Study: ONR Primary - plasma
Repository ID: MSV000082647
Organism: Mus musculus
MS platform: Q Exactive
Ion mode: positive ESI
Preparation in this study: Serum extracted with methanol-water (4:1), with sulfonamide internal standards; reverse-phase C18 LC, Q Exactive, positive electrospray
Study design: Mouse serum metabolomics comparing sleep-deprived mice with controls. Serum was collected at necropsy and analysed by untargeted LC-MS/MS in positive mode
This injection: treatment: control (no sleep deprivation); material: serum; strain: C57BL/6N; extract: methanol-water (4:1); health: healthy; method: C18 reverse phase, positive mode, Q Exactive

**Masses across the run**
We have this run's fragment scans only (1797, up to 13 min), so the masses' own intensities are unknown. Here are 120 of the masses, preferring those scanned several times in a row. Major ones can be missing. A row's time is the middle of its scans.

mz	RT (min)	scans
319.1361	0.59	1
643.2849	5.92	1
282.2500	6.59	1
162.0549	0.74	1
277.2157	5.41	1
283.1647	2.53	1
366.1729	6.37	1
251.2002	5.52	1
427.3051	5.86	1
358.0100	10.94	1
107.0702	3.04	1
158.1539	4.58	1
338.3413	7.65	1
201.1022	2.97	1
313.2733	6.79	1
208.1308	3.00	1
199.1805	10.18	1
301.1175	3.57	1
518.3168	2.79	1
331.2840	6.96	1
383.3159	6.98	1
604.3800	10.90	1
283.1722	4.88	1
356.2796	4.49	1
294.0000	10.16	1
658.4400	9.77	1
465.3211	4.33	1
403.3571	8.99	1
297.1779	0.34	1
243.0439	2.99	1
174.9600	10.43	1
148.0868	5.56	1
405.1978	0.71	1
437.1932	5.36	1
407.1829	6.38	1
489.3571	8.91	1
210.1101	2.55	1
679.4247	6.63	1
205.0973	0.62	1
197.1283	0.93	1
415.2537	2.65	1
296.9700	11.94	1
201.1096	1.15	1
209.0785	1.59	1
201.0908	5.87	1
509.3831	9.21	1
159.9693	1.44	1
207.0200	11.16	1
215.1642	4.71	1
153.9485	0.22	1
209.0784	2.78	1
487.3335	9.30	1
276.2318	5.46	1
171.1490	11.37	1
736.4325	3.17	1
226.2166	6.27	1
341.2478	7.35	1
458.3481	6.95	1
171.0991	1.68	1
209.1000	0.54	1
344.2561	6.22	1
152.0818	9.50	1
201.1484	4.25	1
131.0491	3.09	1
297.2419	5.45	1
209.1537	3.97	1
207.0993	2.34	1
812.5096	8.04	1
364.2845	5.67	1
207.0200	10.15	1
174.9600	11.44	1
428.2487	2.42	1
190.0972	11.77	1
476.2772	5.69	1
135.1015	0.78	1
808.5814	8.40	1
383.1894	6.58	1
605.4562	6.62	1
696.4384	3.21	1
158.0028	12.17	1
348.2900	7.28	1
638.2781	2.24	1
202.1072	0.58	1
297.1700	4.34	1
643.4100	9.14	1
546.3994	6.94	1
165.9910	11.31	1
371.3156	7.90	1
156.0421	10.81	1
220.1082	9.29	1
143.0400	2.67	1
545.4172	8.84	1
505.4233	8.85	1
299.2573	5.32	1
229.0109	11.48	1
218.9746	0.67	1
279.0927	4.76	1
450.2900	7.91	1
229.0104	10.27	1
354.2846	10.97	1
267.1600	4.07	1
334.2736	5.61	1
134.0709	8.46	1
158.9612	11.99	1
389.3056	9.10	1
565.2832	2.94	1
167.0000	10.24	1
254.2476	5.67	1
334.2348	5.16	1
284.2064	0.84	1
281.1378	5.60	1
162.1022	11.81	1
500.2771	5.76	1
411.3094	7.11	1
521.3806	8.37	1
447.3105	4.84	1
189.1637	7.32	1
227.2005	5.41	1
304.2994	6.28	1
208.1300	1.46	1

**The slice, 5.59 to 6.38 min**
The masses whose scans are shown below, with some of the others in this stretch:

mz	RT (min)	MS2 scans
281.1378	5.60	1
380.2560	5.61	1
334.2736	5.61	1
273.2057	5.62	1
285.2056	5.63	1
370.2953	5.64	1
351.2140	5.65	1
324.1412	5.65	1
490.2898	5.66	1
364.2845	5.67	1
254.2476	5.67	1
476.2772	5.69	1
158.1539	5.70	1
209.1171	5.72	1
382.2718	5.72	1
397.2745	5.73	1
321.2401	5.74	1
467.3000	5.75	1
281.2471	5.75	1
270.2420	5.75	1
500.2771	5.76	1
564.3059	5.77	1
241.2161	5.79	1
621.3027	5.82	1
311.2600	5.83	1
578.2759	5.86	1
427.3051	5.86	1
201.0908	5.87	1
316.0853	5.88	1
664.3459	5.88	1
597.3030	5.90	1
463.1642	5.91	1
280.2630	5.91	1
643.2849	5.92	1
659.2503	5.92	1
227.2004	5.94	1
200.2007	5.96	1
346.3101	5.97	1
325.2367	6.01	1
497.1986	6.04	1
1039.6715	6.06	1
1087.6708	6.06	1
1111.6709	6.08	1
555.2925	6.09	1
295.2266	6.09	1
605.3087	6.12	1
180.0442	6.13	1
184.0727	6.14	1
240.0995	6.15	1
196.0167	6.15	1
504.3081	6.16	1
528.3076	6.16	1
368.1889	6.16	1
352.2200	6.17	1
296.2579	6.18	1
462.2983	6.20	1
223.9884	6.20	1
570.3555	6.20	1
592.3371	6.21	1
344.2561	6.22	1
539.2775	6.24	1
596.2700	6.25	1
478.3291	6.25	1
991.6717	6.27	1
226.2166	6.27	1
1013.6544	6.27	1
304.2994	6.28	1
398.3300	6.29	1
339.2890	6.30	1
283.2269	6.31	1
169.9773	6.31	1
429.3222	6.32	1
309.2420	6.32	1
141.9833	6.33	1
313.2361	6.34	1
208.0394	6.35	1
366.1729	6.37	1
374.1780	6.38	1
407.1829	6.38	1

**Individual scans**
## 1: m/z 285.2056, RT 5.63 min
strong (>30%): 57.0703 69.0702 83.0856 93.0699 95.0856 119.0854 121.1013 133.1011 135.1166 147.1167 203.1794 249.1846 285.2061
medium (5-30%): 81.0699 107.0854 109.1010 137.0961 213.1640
Ion formula C16H29O4+; adduct and structure open. Confidence 1.00.
Peaks:
- m/z 57.0703 C4H9+
- m/z 69.0702 C5H9+
- m/z 81.0699 C6H9+
- m/z 83.0856 C6H11+
- m/z 93.0699 C7H9+
- m/z 95.0856 C7H11+
- m/z 107.0854 C8H11+
- m/z 109.1010 C8H13+
- m/z 119.0854 C9H11+
- m/z 121.1013 C9H13+
- m/z 133.1011 C10H13+
- m/z 135.1166 C10H15+
- m/z 137.0961 C9H13O+
- m/z 147.1167 C11H15+
- m/z 203.1794 C15H23+
- m/z 213.1640 C16H21+
- m/z 249.1846 C16H25O2+ (2 H2O lost)
- m/z 285.2061 C16H29O4+ precursor

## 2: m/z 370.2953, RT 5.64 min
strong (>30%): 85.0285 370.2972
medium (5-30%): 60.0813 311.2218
Lipid: CAR 14:1 (C21H39NO4, [M+H]+). Double-bond position and branching are not determined.
Peaks:
- m/z 60.0813 C3H10N+
- m/z 85.0285 C4H5O2+
- m/z 311.2218 C18H31O4+ (C3H9N lost)
- m/z 370.2972 C21H40NO4+ precursor

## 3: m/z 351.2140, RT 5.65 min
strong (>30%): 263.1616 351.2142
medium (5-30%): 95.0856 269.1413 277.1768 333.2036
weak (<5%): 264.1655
Likely formula C18H32O5 ([M+Na]+, ion C18H32NaO5+). Confidence 0.96.
Peaks:
- m/z 95.0856 C7H11+
- m/z 263.1616 C14H24NaO3+ (C4H8O2 lost)
- m/z 277.1768 C15H26NaO3+ (C3H6O2 lost)
- m/z 333.2036 C18H30NaO4+ (H2O lost)
- m/z 351.2142 C18H32NaO5+ precursor

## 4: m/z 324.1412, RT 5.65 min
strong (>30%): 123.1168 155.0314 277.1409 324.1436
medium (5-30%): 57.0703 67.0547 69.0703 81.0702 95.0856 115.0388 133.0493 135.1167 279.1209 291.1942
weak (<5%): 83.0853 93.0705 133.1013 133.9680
Likely formula C14H23NO6 ([M+Na]+, ion C14H23NNaO6+). Confidence 0.94. Likely class: Fatty Acyls.
Peaks:
- m/z 57.0703 C4H9+
- m/z 67.0547 C5H7+
- m/z 69.0703 C5H9+
- m/z 81.0702 C6H9+
- m/z 83.0853 C6H11+
- m/z 93.0705 C7H9+
- m/z 95.0856 C7H11+
- m/z 115.0388 C5H7O3+
- m/z 123.1168 C9H15+
- m/z 133.0493 C5H9O4+
- m/z 133.1013 C10H13+
- m/z 135.1167 C10H15+
- m/z 155.0314 C5H8NaO4+
- m/z 279.1209 C13H20NaO5+ (CH3NO lost)
- m/z 324.1436 C14H23NNaO6+ precursor

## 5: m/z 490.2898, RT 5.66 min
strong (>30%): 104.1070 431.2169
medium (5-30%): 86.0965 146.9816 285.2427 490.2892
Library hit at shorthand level: LPC 14:0 | C22H46NO7P | [M+Na]+.
Peaks:
- m/z 86.0965 C5H12N+
- m/z 104.1070 C5H14NO+
- m/z 146.9816 C2H5NaO4P+
- m/z 285.2427 C17H33O3+
- m/z 431.2169 C19H37NaO7P+ (C3H9N lost)
- m/z 490.2892 C22H46NNaO7P+ precursor

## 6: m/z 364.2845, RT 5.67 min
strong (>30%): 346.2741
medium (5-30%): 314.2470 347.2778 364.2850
Likely formula C22H37NO3 ([M+H]+, ion C22H38NO3+). Confidence 0.99.
Peaks:
- m/z 314.2470 C21H32NO+
- m/z 346.2741 C22H36NO2+ (H2O lost)
- m/z 364.2850 C22H38NO3+ precursor

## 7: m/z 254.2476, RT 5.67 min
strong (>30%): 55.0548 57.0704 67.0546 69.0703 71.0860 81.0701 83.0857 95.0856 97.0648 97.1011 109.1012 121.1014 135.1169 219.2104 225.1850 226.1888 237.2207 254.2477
Ion formula C16H32NO+; adduct and structure open. Confidence 1.00.
Peaks:
- m/z 55.0548 C4H7+
- m/z 57.0704 C4H9+
- m/z 67.0546 C5H7+
- m/z 69.0703 C5H9+
- m/z 71.0860 C5H11+
- m/z 81.0701 C6H9+
- m/z 83.0857 C6H11+
- m/z 95.0856 C7H11+
- m/z 97.0648 C6H9O+
- m/z 97.1011 C7H13+
- m/z 109.1012 C8H13+
- m/z 121.1014 C9H13+
- m/z 135.1169 C10H15+
- m/z 219.2104 C16H27+ (H2O + NH3 lost)
- m/z 237.2207 C16H29O+ (NH3 lost)
- m/z 254.2477 C16H32NO+ precursor

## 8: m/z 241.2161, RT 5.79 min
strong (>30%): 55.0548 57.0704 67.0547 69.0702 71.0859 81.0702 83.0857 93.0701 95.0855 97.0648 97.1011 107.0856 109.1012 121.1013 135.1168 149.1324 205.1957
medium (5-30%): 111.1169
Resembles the [M+H-H2O]+ spectrum of 16-hydroxypalmitic acid (O=C(O)CCCCCCCCCCCCCCCO, m/z 255.2319); the precursor differs by -CH2. 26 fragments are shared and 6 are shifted. Ion formula C15H29O2+.
Peaks:
- m/z 55.0548 C4H7+
- m/z 57.0704 C4H9+
- m/z 67.0547 C5H7+
- m/z 69.0702 C5H9+
- m/z 71.0859 C5H11+
- m/z 81.0702 C6H9+
- m/z 83.0857 C6H11+
- m/z 93.0701 C7H9+
- m/z 95.0855 C7H11+
- m/z 97.0648 C6H9O+
- m/z 97.1011 C7H13+
- m/z 107.0856 C8H11+
- m/z 109.1012 C8H13+
- m/z 111.1169 C8H15+
- m/z 121.1013 C9H13+
- m/z 205.1957 C15H25+ (2 H2O lost)

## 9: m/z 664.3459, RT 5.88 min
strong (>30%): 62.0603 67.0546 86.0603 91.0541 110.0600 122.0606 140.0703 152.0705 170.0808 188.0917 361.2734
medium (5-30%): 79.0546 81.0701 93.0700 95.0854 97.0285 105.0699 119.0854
Likely formula C31H54NO12P ([M+H]+, ion C31H55NO12P+). Confidence 0.91.
Candidates for C31H54NO12P [M+H]+, with the chance of each:
- CCCCCC=CCC=CCC=CCC=CCCCC(=O)OC(CO)COP(=O)(O)OCCNCC1(O)OCC(O)C(O)C1O (in silico), p=14%
- CCCCCC=CCC=CCC=CCC=CCCCC(=O)OCC(O)COP(=O)(O)OCCNCC1(O)OCC(O)C(O)C1O (in silico), p=8%
- other, p=78%
Peaks:
- m/z 62.0603 C2H8NO+
- m/z 67.0546 C5H7+
- m/z 79.0546 C6H7+
- m/z 81.0701 C6H9+
- m/z 86.0603 C4H8NO+
- m/z 91.0541 C7H7+
- m/z 93.0700 C7H9+
- m/z 95.0854 C7H11+
- m/z 97.0285 C5H5O2+
- m/z 105.0699 C8H9+
- m/z 110.0600 C6H8NO+
- m/z 119.0854 C9H11+
- m/z 122.0606 C7H8NO+
- m/z 140.0703 C7H10NO2+
- m/z 152.0705 C8H10NO2+
- m/z 170.0808 C8H12NO3+
- m/z 188.0917 C8H14NO4+
- m/z 361.2734 C23H37O3+

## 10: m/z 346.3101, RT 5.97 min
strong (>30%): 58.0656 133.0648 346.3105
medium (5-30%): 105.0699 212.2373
Likely formula C23H40NO ([M]+, ion C23H40NO+). Confidence 0.86.
Candidates for C23H40NO [M]+, with the chance of each:
- CCCCCCCCCCCC[N+](C)(C)Cc1ccc(C(C)=O)cc1 (in silico), p=20%
- dodecyl-dimethyl-[(2R)-1-oxo-1-phenylpropan-2-yl]azanium, CCCCCCCCCCCC[N+](C)(C)C(C)C(=O)c1ccccc1, p=3%
- other, p=77%
Peaks:
- m/z 58.0656 C3H8N+
- m/z 105.0699 C8H9+
- m/z 133.0648 C9H9O+
- m/z 212.2373 C14H30N+
- m/z 346.3105 C23H40NO+ precursor

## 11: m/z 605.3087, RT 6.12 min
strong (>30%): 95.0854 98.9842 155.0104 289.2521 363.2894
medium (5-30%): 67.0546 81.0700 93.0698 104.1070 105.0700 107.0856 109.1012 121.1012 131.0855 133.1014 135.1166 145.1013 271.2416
Ion formula probably C29H50O11P+. Confidence 0.71.
Peaks:
- m/z 67.0546 C5H7+
- m/z 81.0700 C6H9+
- m/z 93.0698 C7H9+
- m/z 95.0854 C7H11+
- m/z 98.9842 H4O4P+
- m/z 105.0700 C8H9+
- m/z 107.0856 C8H11+
- m/z 109.1012 C8H13+
- m/z 121.1012 C9H13+
- m/z 131.0855 C10H11+
- m/z 133.1014 C10H13+
- m/z 135.1166 C10H15+
- m/z 145.1013 C11H13+
- m/z 155.0104 C3H8O5P+
- m/z 271.2416 C20H31+
- m/z 289.2521 C20H33O+
- m/z 363.2894 C23H39O3+

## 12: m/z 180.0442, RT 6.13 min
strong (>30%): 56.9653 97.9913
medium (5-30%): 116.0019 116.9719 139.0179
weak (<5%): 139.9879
Reads as calcium adduct ion (CaC6H10N3O+). Confidence 0.94.

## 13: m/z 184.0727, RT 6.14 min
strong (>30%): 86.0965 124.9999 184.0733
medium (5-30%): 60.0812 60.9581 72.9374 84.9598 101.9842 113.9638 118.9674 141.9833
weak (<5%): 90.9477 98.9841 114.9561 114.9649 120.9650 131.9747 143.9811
[M]+ of C5H15NO4P, probably Phosphocholine, C[N+](C)(C)CCOP(=O)([O-])O. Confidence 0.84.
Candidates for C5H14NO4P [M]+, with the chance of each:
- Phosphocholine, C[N+](C)(C)CCOP(=O)([O-])O, p=84%
- other, p=16%
Peaks:
- m/z 60.0812 C3H10N+ protonated trimethylamine
- m/z 86.0965 C5H12N+ (H3PO4 lost)
- m/z 98.9841 H4O4P+ (C5H11N lost)
- m/z 124.9999 C2H6O4P+ (C3H9N lost)
- m/z 184.0733 C5H15NO4P+ precursor

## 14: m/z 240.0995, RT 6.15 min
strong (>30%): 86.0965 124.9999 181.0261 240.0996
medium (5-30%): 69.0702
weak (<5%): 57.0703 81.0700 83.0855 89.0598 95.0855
Tentatively C[N+](C)(C)CCOP(=O)(O)OCCC=O or a related isomer (C8H19NO5P, [M]+). Confidence 0.50. Likely class: Organic phosphoric acids and derivatives.
Peaks:
- m/z 57.0703 C4H9+
- m/z 69.0702 C5H9+
- m/z 81.0700 C6H9+
- m/z 83.0855 C6H11+
- m/z 86.0965 C5H12N+
- m/z 89.0598 C4H9O2+
- m/z 95.0855 C7H11+
- m/z 124.9999 C2H6O4P+
- m/z 181.0261 C5H10O5P+ (C3H9N lost)
- m/z 240.0996 C8H19NO5P+ precursor

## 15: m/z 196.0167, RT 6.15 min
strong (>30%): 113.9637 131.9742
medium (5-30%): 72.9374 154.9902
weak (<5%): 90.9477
Reads as inorganic or metal-containing ion. Confidence 0.80.

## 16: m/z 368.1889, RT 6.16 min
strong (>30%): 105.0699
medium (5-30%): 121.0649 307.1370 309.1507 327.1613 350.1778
Formula C19H29NO4S ([M+H]+), rings plus double bonds: 6. No structure assigned.
Peaks:
- m/z 105.0699 C8H9+
- m/z 121.0649 C8H9O+
- m/z 307.1370 C17H23O3S+ (C2H7NO lost)
- m/z 309.1507 C17H25O3S+ (C2H5NO lost)
- m/z 327.1613 C17H27O4S+ (C2H3N lost)
- m/z 350.1778 C19H28NO3S+ (H2O lost)

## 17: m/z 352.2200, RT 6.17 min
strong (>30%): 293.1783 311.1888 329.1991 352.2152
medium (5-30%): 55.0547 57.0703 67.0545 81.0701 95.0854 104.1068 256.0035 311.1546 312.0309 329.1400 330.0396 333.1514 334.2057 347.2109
Small ions: 104.1068 C5H14NO+, 95.0854 C7H11+, 81.0701 C6H9+, 67.0545 C5H7+, 57.0703 C4H9+, 55.0547 C4H7+.

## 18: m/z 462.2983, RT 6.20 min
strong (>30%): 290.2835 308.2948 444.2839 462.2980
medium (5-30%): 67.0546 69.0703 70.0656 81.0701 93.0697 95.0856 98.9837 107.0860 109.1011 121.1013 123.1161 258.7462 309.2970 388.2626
Probably LPE O-18:3, C23H44NO6P, as [M+H]+. Confidence 0.83.
Peaks:
- m/z 67.0546 C5H7+
- m/z 69.0703 C5H9+
- m/z 70.0656 C4H8N+
- m/z 81.0701 C6H9+
- m/z 93.0697 C7H9+
- m/z 95.0856 C7H11+
- m/z 98.9837 H4O4P+
- m/z 107.0860 C8H11+
- m/z 109.1011 C8H13+
- m/z 121.1013 C9H13+
- m/z 123.1161 C9H15+
- m/z 290.2835 C20H36N+
- m/z 308.2948 C20H38NO+
- m/z 388.2626 C20H39NO4P+ (C3H6O2 lost)
- m/z 462.2980 C23H45NO6P+ precursor

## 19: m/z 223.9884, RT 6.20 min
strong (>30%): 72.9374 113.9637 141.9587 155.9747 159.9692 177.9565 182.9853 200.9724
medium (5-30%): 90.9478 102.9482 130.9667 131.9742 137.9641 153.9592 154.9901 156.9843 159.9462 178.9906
Reads as inorganic or metal-containing ion. Confidence 0.80.

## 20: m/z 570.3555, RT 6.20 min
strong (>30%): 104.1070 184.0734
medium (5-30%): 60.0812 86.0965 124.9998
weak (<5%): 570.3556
[M+H]+ of LPC 22:5, C30H52NO7P (rule-based lipid annotation).
Peaks:
- m/z 60.0812 C3H10N+
- m/z 86.0965 C5H12N+
- m/z 104.1070 C5H14NO+
- m/z 124.9998 C2H6O4P+
- m/z 184.0734 C5H15NO4P+
- m/z 570.3556 C30H53NO7P+ precursor

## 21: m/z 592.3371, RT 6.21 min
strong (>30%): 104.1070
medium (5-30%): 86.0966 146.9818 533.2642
Comes out with scan 20, and together they fit one molecule, C30H52NO7P, as [M+H]+ there and [M+Na]+ here. Tentatively the lipid LPC 22:5 (C30H52NO7P, [M+Na]+). Confidence 0.57.
Peaks:
- m/z 86.0966 C5H12N+
- m/z 104.1070 C5H14NO+
- m/z 146.9818 C2H5NaO4P+
- m/z 533.2642 C27H43NaO7P+ (C3H9N lost)

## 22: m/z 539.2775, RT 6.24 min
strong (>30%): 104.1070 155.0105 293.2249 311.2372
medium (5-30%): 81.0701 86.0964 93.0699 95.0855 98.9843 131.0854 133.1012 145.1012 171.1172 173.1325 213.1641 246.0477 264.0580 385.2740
Small ions: 173.1325 C13H17+, 171.1172 C13H15+, 145.1012 C11H13+, 133.1012 C10H13+, 131.0854 C10H11+, 104.1070 C5H14NO+, 95.0855 C7H11+, 93.0699 C7H9+, 86.0964 C5H12N+, 81.0701 C6H9+.

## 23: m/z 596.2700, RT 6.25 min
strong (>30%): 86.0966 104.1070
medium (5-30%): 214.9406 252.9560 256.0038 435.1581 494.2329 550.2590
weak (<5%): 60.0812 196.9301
Small ions: 104.1070 C5H14NO+, 86.0966 C5H12N+.

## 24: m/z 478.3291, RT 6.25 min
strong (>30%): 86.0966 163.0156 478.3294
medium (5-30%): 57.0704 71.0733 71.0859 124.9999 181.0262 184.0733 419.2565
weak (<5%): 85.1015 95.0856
Probably LPC 16:0, C24H50NO7P, as [M+H-H2O]+. Confidence 0.82.
Peaks:
- m/z 57.0704 C4H9+
- m/z 71.0859 C5H11+
- m/z 85.1015 C6H13+
- m/z 86.0966 C5H12N+
- m/z 95.0856 C7H11+
- m/z 124.9999 C2H6O4P+
- m/z 163.0156 C5H8O4P+
- m/z 181.0262 C5H10O5P+
- m/z 184.0733 C5H15NO4P+
- m/z 419.2565 C21H40O6P+ (C3H9N lost)
- m/z 478.3294 C24H49NO6P+ precursor

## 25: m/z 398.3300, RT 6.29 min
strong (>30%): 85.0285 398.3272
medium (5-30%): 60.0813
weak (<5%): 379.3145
Small ions: 85.0285 C4H5O2+, 60.0813 C3H10N+.

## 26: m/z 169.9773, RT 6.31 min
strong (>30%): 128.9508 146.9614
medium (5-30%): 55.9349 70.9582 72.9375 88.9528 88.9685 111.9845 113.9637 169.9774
Reads as inorganic or metal-containing ion. Confidence 0.80.

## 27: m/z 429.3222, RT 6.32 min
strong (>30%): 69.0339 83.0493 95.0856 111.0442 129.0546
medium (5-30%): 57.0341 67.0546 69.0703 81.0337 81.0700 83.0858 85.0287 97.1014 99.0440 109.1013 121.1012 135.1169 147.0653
Tentatively Sorbitan monooleate, CCCCCCCCC=CCCCCCCCC(=O)OCC(O)C1OCC(O)C1O or a related isomer (C24H44O6, [M+H]+). Confidence 0.52.
Candidates for C24H44O6 [M+H]+, with the chance of each:
- Sorbitan monooleate, CCCCCCCCC=CCCCCCCCC(=O)OCC(O)C1OCC(O)C1O, p=38%
- CCCCCCCCC=CCCCCCCCC(=O)OC(CO)C1OCC(O)C1O, p=5%
- other, p=57%
Peaks:
- m/z 57.0341 C3H5O+
- m/z 67.0546 C5H7+
- m/z 69.0339 C4H5O+
- m/z 69.0703 C5H9+
- m/z 81.0337 C5H5O+
- m/z 81.0700 C6H9+
- m/z 83.0493 C5H7O+
- m/z 83.0858 C6H11+
- m/z 85.0287 C4H5O2+
- m/z 95.0856 C7H11+
- m/z 97.1014 C7H13+
- m/z 99.0440 C5H7O2+
- m/z 109.1013 C8H13+
- m/z 111.0442 C6H7O2+
- m/z 121.1012 C9H13+
- m/z 129.0546 C6H9O3+
- m/z 135.1169 C10H15+
- m/z 147.0653 C6H11O4+

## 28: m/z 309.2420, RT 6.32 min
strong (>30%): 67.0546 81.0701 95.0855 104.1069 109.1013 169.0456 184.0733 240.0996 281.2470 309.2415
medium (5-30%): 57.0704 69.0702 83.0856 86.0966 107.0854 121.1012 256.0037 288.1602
Mass differences fit CO to 281.2470. Small ions: 121.1012 C9H13+, 109.1013 C8H13+, 107.0854 C8H11+, 104.1069 C5H14NO+, 95.0855 C7H11+, 86.0966 C5H12N+, 83.0856 C6H11+, 81.0701 C6H9+, 69.0702 C5H9+, 67.0546 C5H7+, 57.0704 C4H9+.

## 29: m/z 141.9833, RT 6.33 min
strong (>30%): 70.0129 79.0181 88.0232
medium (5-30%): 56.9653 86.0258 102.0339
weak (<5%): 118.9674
Small ions: 79.0181 C5H3O+.

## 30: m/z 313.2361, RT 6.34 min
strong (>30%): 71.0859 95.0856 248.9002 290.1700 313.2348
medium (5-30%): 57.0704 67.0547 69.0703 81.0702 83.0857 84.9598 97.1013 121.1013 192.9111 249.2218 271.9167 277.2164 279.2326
Small ions: 121.1013 C9H13+, 97.1013 C7H13+, 95.0856 C7H11+, 83.0857 C6H11+, 81.0702 C6H9+, 71.0859 C5H11+, 69.0703 C5H9+, 67.0547 C5H7+, 57.0704 C4H9+.

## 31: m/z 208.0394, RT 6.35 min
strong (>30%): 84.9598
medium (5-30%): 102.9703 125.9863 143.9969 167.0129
Reads as calcium adduct ion (CaC7H10N3O2+). Confidence 0.80.

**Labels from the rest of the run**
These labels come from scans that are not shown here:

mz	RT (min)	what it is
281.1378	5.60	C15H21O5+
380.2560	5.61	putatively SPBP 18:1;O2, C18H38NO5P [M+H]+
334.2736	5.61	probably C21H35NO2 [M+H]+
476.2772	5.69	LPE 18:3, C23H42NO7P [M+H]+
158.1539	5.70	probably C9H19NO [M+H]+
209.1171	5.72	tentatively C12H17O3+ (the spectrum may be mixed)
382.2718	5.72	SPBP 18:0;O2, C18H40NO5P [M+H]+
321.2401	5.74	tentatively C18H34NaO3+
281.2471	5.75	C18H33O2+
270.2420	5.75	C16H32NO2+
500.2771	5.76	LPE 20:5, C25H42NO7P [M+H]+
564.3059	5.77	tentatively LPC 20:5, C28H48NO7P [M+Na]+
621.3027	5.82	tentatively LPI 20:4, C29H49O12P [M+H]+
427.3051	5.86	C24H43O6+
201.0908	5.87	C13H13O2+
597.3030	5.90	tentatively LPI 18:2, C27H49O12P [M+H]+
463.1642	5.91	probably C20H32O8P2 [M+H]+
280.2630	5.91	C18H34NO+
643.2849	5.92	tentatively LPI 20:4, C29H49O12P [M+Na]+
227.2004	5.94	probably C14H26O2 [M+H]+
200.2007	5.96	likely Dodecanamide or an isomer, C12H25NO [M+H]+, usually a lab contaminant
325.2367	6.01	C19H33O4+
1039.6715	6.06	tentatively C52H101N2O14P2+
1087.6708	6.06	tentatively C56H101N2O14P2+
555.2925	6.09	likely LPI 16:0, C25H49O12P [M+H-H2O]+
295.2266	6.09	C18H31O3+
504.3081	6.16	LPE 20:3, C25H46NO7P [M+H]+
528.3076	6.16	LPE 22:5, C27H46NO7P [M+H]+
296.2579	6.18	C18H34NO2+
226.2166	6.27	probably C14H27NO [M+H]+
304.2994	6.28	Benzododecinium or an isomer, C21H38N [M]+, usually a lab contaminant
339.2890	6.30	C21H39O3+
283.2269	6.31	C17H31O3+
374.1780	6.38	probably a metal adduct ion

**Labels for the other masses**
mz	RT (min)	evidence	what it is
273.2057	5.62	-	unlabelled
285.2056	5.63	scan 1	C16H29O4+
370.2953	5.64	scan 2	CAR 14:1, C21H39NO4 [M+H]+
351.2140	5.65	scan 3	probably C18H32O5 [M+Na]+
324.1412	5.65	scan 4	probably C14H23NO6 [M+Na]+
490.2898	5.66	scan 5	putatively LPC 14:0, C22H46NO7P [M+Na]+
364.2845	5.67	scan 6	probably C22H37NO3 [M+H]+
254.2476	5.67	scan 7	C16H32NO+
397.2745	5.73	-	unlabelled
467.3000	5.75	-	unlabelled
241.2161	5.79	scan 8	C15H29O2+
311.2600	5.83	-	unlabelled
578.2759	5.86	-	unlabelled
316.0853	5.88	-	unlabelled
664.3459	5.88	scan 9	probably C31H54NO12P [M+H]+
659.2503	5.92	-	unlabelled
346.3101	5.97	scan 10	probably C23H40NO [M]+
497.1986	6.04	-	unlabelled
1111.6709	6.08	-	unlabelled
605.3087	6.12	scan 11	tentatively C29H50O11P+
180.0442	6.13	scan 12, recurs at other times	probably a calcium adduct ion (perhaps background, or a peak's tail)
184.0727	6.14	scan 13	likely Phosphocholine, C5H15NO4P [M]+
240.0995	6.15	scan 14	tentatively C[N+](C)(C)CCOP(=O)(O)OCCC=O or an isomer, C8H19NO5P [M]+
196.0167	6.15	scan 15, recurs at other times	probably an inorganic or metal-containing ion (perhaps background, or a peak's tail)
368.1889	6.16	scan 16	probably C19H29NO4S [M+H]+
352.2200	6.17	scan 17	unlabelled
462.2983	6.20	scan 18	likely LPE O-18:3, C23H44NO6P [M+H]+
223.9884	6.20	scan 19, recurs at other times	probably an inorganic or metal-containing ion (perhaps background, or a peak's tail)
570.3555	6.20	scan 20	LPC 22:5, C30H52NO7P [M+H]+
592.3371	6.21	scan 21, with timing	probably [M+Na]+ of the molecule that gives 570.3555 (LPC 22:5)
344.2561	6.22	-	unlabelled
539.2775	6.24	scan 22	unlabelled
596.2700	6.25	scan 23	unlabelled
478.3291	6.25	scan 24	likely LPC 16:0, C24H50NO7P [M+H-H2O]+
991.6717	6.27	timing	probably [2M+H]+ of the molecule that gives 478.3291 (likely LPC 16:0)
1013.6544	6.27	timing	probably [2M+Na]+ of the molecule that gives 478.3291 (likely LPC 16:0)
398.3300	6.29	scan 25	unlabelled
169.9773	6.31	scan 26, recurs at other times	probably an inorganic or metal-containing ion (perhaps background, or a peak's tail)
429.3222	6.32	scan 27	tentatively Sorbitan monooleate or an isomer, C24H44O6 [M+H]+, usually a lab contaminant
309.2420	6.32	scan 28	unlabelled
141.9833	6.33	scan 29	unlabelled
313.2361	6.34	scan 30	unlabelled
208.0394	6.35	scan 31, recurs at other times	probably a calcium adduct ion (perhaps background, or a peak's tail)
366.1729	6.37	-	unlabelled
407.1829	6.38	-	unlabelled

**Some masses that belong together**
- At 6.20 min, 2 masses probably come from one molecule, LPC 22:5 (C30H52NO7P): 570.3555 [M+H]+ and 592.3371 [M+Na]+.
- At 6.25 min, 3 masses probably come from one molecule, likely LPC 16:0 (C24H50NO7P): 478.3291 [M+H-H2O]+, 991.6717 [2M+H]+ and 1013.6544 [2M+Na]+.